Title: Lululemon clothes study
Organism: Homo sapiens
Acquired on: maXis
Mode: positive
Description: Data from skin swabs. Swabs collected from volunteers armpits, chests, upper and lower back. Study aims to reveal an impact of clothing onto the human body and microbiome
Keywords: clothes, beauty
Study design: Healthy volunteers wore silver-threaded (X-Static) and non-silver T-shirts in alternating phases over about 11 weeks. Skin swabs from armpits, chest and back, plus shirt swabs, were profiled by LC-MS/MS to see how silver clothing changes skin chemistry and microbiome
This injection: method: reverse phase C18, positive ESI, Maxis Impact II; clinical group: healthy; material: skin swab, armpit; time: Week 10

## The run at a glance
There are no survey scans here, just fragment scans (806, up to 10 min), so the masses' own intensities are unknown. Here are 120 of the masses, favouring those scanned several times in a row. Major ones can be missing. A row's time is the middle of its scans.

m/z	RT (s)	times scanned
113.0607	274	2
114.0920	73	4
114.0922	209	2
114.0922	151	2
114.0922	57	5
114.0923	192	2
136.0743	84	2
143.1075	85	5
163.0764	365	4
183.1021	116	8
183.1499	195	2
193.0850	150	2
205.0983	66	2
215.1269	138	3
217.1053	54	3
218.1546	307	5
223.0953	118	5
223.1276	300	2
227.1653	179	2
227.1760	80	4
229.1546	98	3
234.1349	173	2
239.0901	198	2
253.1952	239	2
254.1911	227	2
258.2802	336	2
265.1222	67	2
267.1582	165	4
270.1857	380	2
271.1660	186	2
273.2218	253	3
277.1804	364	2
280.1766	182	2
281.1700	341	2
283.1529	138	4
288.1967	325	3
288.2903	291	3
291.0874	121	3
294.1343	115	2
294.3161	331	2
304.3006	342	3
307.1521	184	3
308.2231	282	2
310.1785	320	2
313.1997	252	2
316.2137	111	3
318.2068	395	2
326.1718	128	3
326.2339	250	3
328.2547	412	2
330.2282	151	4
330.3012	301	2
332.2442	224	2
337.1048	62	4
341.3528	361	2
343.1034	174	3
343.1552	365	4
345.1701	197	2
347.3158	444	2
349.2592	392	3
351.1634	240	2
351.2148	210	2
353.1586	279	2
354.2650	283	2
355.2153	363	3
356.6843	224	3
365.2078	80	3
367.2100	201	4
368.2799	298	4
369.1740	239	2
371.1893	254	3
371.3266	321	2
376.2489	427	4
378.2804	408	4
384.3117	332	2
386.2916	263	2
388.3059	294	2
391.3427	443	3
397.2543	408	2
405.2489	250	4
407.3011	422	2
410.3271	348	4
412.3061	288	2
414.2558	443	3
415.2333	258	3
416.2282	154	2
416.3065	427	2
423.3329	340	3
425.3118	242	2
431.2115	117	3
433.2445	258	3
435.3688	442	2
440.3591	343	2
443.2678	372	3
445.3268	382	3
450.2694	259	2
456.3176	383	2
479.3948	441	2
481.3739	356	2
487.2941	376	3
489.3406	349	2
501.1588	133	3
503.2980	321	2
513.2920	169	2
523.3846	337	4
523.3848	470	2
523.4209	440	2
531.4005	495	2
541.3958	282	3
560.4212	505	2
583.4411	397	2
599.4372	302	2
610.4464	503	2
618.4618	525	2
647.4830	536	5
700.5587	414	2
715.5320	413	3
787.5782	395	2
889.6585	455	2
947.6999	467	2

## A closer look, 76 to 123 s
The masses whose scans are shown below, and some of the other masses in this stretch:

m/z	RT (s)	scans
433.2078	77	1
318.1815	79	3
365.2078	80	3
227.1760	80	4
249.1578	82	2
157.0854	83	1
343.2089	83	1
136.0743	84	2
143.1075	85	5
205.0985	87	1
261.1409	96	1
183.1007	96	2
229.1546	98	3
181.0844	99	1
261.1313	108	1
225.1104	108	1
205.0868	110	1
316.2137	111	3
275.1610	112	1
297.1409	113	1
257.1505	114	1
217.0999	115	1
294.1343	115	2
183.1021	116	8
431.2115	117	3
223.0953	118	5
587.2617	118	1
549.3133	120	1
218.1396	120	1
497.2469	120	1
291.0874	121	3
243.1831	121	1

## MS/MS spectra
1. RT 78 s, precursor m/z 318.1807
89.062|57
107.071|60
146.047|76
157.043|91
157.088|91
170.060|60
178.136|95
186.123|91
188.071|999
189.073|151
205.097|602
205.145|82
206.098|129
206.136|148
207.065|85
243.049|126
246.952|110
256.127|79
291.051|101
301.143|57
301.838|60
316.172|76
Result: Tentative composition C17H24N3O3+. Estimated probability 0.63.
Candidates for C17H23N3O3 [M+H]+, with the chance of each: H-ile-trp-oh, CCC(C)C(N)C(=O)NC(Cc1c[nH]c2ccccc12)C(=O)O, p=0.07 | 2-(6-aminohexanoylamino)-3-(1H-indol-3-yl)propanoic acid, NCCCCCC(=O)NC(Cc1c[nH]c2ccccc12)C(=O)O (in silico), p=0.03 | none of these, p=0.90
Peak assignments: 107.071 = C4H11O3+ | 157.088 = C8H13O3+ loss of C9H11N3 | 170.060 = C11H8NO+ loss of C6H16N2O2 | 186.123 = C8H16N3O2+ loss of C9H8O | 188.071 = C11H10NO2+ loss of C6H14N2O | 205.097 = C11H13N2O2+ loss of C6H11NO

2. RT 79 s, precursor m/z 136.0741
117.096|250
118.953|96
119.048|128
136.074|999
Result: Tentative composition C6H11NNaO+. A better scan would help confirm this.

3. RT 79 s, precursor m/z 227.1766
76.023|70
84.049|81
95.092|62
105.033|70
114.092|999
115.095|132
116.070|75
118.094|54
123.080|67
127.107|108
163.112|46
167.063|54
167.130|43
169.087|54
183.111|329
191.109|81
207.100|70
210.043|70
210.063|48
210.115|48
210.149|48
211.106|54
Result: The ion is C12H23N2O2+. A better scan would help confirm this. Estimated probability 0.95.
Peak assignments: 105.033 = C7H5O+ | 114.092 = C6H12NO+ loss of C6H11NO | 116.070 = C5H10NO2+ loss of C7H13N | 123.080 = C8H11O+ loss of C4H12N2O | 163.112 = C11H15O+ | 183.111 = C9H15N2O2+ loss of C3H8 | 210.149 = C12H20NO2+ loss of NH3

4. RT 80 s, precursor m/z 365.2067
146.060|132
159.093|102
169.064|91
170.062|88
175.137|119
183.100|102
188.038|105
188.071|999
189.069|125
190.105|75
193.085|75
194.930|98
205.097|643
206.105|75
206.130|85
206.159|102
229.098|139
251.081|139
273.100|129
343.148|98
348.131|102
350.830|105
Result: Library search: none. Tentative formulas, best first: C19H29N2O5+, score 0.10.

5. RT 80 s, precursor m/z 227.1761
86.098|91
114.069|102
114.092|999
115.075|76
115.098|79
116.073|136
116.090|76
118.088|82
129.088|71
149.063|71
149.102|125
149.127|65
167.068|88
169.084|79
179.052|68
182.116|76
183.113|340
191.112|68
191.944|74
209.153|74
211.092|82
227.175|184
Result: Tentative composition C12H23N2O2+. Estimated probability 0.58.
Peak assignments: 86.098 = C5H12N+ loss of C7H11NO2 | 114.092 = C6H12NO+ loss of C6H11NO | 115.075 = C6H11O2+ loss of C6H12N2 | 118.088 = C5H12NO2+ loss of C7H11N | 182.116 = C10H16NO2+ loss of C2H7N | 183.113 = C9H15N2O2+ loss of C3H8 | 227.175 = C12H23N2O2+ precursor

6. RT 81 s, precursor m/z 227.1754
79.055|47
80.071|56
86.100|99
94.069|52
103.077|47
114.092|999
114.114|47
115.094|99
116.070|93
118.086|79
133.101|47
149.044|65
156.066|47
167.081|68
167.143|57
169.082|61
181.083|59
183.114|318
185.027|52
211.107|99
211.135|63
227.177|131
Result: Tentative composition C12H23N2O2+. Estimated probability 0.84.
Peak assignments: 79.055 = C6H7+ loss of C6H16N2O2 | 103.077 = C5H11O2+ loss of C7H12N2 | 114.092 = C6H12NO+ loss of C6H11NO | 116.070 = C5H10NO2+ loss of C7H13N | 118.086 = C5H12NO2+ loss of C7H11N | 133.101 = C10H13+ | 167.143 = C11H19O+ loss of CH4N2O | 183.114 = C9H15N2O2+ loss of C3H8 | 227.177 = C12H23N2O2+ precursor

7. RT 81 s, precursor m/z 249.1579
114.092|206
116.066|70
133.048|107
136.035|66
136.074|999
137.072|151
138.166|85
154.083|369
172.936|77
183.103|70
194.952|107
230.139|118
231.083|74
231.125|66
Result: The ion is C12H22N2NaO2+. A better scan would help confirm this. Estimated probability 0.97.
Peak assignments: 114.092 = C6H12NO+ loss of C6H10NNaO | 137.072 = C7H9N2O+ | 154.083 = C6H13NNaO2+ loss of C6H9N

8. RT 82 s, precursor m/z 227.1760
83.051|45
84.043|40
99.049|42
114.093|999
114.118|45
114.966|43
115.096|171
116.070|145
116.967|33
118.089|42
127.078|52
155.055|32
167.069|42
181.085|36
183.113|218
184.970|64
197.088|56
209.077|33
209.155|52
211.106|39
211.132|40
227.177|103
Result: Tentative composition C12H23N2O2+. A better scan would help confirm this. Estimated probability 0.82.
Peak assignments: 83.051 = C5H7O+ loss of C7H16N2O | 84.043 = C4H6NO+ loss of C8H17NO | 114.093 = C6H12NO+ loss of C6H11NO | 116.070 = C5H10NO2+ loss of C7H13N | 183.113 = C9H15N2O2+ loss of C3H8 | 227.177 = C12H23N2O2+ precursor

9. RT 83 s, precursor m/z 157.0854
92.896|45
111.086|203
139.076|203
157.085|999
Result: C8H13O3+; most likely C8H12O3 as [M+H]+. No structure assigned.

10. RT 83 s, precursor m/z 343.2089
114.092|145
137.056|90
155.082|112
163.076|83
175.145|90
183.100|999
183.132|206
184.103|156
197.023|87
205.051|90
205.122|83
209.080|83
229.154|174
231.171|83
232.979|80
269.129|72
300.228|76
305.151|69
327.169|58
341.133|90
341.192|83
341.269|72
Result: The ion is C16H32NaO6+. A better scan would help confirm this. Estimated probability 0.92.
Peak assignments: 137.056 = C6H10NaO2+ | 163.076 = C10H11O2+ | 205.122 = C13H17O2+

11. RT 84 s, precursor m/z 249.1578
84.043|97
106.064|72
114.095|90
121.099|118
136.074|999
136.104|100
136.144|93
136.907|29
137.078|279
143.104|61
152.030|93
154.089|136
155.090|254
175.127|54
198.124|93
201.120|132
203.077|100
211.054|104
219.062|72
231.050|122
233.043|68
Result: The ion is C12H22N2NaO2+. A better scan would help confirm this. Much of the strong signal is not assigned to this ion.

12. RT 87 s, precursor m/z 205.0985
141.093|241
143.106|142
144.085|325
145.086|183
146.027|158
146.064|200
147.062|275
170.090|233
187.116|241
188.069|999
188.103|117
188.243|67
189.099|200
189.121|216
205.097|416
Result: Tentative composition C11H13N2O2+. Much of the strong signal is not assigned to this ion.

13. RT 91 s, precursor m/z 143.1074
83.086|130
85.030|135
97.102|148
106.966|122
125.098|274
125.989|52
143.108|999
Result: C8H15O2+; most likely C8H14O2 as [M+H]+. No structure assigned.

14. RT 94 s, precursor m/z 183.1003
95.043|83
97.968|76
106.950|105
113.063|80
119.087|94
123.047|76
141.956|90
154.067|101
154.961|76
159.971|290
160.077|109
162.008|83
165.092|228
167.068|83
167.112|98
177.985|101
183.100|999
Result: Tentative composition C10H15O3+. A better scan would help confirm this.

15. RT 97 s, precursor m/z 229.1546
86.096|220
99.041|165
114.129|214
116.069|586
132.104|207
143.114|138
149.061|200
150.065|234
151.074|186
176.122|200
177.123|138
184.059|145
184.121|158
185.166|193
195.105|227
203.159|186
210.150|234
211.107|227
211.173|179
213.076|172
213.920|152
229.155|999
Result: Tentative composition C11H21N2O3+. A better scan would help confirm this.

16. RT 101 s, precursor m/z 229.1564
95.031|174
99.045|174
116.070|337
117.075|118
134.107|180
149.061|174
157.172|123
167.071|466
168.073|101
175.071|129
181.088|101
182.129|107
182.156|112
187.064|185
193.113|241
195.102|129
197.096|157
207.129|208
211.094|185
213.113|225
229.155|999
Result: Tentative composition C11H21N2O3+. A better scan would help confirm this. Much of the strong signal is not assigned to this ion.

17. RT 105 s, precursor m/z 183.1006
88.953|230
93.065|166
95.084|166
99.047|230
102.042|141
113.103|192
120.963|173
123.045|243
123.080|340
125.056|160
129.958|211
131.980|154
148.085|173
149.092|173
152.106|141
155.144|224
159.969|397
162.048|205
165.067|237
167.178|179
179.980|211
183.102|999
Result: The ion is C10H15O3+. A better scan would help confirm this. Much of the strong signal is not assigned to this ion.

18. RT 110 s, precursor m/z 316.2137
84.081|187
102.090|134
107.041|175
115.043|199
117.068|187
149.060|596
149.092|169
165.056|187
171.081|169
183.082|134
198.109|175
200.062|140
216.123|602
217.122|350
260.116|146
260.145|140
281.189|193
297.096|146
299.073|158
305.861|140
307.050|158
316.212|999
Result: Tentative composition C16H30NO5+. A better scan would help confirm this. Estimated probability 0.71.
Candidates for C16H29NO5 [M+H]+, with the chance of each: COC(=O)CCC(=O)OCCN1C(C)(C)CC(O)CC1(C)C, p=0.24 | C=C(CC(=O)OC)OOCCN1C(C)(C)CC(O)CC1(C)C, p=0.09 | COC(=O)CCC(=O)OCCN1C(C)(C)CCC(O)C1(C)C, p=0.03 | none of these, p=0.64
Peak assignments: 84.081 = C5H10N+ | 102.090 = C5H12NO+ | 117.068 = C9H9+ | 149.060 = C9H9O2+ | 165.056 = C9H9O3+ | 171.081 = C12H11O+ | 216.123 = C10H18NO4+ loss of C6H12O | 217.122 = C14H17O2+ | 316.212 = C16H30NO5+ precursor

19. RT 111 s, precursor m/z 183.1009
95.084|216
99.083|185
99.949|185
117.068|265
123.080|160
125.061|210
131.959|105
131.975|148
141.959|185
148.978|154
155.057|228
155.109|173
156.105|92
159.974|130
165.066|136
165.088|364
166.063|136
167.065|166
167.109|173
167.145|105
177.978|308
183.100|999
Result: Tentative composition C10H15O3+.

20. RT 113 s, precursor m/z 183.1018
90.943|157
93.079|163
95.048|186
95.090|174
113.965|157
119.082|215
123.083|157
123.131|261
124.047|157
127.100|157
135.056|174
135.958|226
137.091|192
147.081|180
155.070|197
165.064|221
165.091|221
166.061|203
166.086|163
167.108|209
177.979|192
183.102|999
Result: Tentative composition C10H15O3+. Much of the strong signal is not assigned to this ion.

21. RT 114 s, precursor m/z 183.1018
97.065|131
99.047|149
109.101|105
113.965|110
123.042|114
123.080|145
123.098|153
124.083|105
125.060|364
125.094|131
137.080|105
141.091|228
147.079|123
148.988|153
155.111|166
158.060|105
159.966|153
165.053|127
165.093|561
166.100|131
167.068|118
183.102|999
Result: C10H15O3+; most likely C10H14O3 as [M+H]+. No structure assigned. Estimated probability 0.72.
Candidates for C10H14O3 [M+H]+, with the chance of each: 2-(2-oxopropyl)-3-propan-2-yl-2H-furan-5-one, CC(=O)CC1OC(=O)C=C1C(C)C, p=0.12 | 3-but-2-enyl-4-ethyloxolane-2,5-dione, CC=CCC1C(=O)OC(=O)C1CC, p=0.05 | 3-propyl-4-propylideneoxolane-2,5-dione, CCC=C1C(=O)OC(=O)C1CCC, p=0.04 | none of these, p=0.79
Peak assignments: 97.065 = C6H9O+ loss of C4H6O2 | 109.101 = C8H13+ loss of C2H2O3 | 123.042 = C7H7O2+ loss of C3H8O | 123.080 = C8H11O+ loss of C2H4O2 | 125.060 = C7H9O2+ loss of C3H6O | 141.091 = C8H13O2+ loss of C2H2O | 147.079 = C10H11O+ loss of 2 H2O | 165.093 = C10H13O2+ loss of H2O | 183.102 = C10H15O3+ precursor

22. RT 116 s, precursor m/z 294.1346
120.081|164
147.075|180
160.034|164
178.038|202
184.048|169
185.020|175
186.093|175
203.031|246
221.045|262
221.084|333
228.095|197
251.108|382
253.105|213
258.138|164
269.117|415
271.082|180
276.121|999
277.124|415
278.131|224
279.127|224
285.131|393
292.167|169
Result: Tentative composition C15H20NO5+. A better scan would help confirm this. Much of the strong signal is not assigned to this ion.

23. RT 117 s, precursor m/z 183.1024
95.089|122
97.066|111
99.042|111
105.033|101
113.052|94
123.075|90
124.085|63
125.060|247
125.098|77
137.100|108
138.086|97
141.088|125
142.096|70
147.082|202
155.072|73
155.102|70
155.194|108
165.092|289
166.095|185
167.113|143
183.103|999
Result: C10H15O3+; most likely C10H14O3 as [M+H]+. No structure assigned.

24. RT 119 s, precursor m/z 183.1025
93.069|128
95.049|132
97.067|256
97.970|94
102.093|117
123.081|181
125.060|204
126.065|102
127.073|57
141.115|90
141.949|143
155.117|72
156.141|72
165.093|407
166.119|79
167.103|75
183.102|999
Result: The ion is C10H15O3+. A better scan would help confirm this.

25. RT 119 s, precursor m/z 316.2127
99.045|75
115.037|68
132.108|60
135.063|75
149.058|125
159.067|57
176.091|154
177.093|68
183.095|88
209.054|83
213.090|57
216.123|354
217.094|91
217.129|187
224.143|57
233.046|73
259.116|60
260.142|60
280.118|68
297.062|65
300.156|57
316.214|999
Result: C16H30NO5+; most likely C16H29NO5 as [M+H]+. No structure assigned. A better scan would help confirm this. Estimated probability 0.70.
Candidates for C16H29NO5 [M+H]+, with the chance of each: COC(=O)CCC(=O)OCCN1C(C)(C)CC(O)CC1(C)C, p=0.29 | C=C(CC(=O)OC)OOCCN1C(C)(C)CC(O)CC1(C)C, p=0.06 | COC(=O)CCC(=O)OCCN1C(C)(C)CCC(O)C1(C)C, p=0.04 | none of these, p=0.61
Peak assignments: 99.045 = C5H7O2+ | 149.058 = C9H9O2+ | 176.091 = C7H14NO4+ loss of C9H16O | 216.123 = C10H18NO4+ loss of C6H12O | 316.214 = C16H30NO5+ precursor

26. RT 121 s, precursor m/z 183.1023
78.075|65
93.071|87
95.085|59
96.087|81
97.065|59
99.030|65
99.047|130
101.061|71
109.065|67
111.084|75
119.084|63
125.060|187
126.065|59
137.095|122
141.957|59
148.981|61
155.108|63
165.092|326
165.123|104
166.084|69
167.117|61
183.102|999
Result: The ion is C10H15O3+.

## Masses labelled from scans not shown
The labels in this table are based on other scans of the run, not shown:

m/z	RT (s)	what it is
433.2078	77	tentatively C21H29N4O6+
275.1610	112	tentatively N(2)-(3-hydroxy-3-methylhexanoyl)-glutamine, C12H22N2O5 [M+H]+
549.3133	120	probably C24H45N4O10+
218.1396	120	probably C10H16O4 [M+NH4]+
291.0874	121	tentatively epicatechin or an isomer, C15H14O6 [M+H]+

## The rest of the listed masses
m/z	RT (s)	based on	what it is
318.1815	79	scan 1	tentatively C17H24N3O3+
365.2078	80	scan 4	no label
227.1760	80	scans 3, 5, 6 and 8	probably C12H23N2O2+
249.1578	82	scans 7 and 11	probably C12H22N2NaO2+
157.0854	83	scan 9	probably C8H12O3 [M+H]+
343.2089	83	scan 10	probably C16H32NaO6+
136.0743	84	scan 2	tentatively C6H11NNaO+
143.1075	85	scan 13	probably C8H14O2 [M+H]+
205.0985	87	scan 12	tentatively C11H13N2O2+ (the spectrum may be mixed)
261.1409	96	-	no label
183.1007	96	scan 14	tentatively C10H15O3+
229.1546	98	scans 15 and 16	tentatively C11H21N2O3+
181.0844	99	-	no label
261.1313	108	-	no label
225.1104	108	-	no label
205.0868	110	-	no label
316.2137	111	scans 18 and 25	probably C16H29NO5 [M+H]+
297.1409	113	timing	probably [M+Na]+ of the molecule that gives 275.1610 (tentatively N(2)-(3-hydroxy-3-methylhexanoyl)-glutamine)
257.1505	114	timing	probably [M+H-H2O]+ of the molecule that gives 275.1610 (tentatively N(2)-(3-hydroxy-3-methylhexanoyl)-glutamine)
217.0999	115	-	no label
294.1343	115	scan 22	tentatively C15H20NO5+ (the spectrum may be mixed)
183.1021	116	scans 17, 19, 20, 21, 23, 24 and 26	probably C10H14O3 [M+H]+
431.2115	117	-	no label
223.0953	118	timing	probably [M+Na]+ of the molecule that gives 218.1396 (C10H16O4)
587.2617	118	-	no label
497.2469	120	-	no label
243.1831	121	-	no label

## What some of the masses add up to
- At 112 s, 3 masses probably come from one molecule, tentatively N(2)-(3-hydroxy-3-methylhexanoyl)-glutamine (C12H22N2O5): 275.1610 [M+H]+, 297.1409 [M+Na]+ and 257.1505 [M+H-H2O]+.
- At 120 s, 2 masses probably come from one molecule, C10H16O4: 218.1396 [M+NH4]+ and 223.0953 [M+Na]+.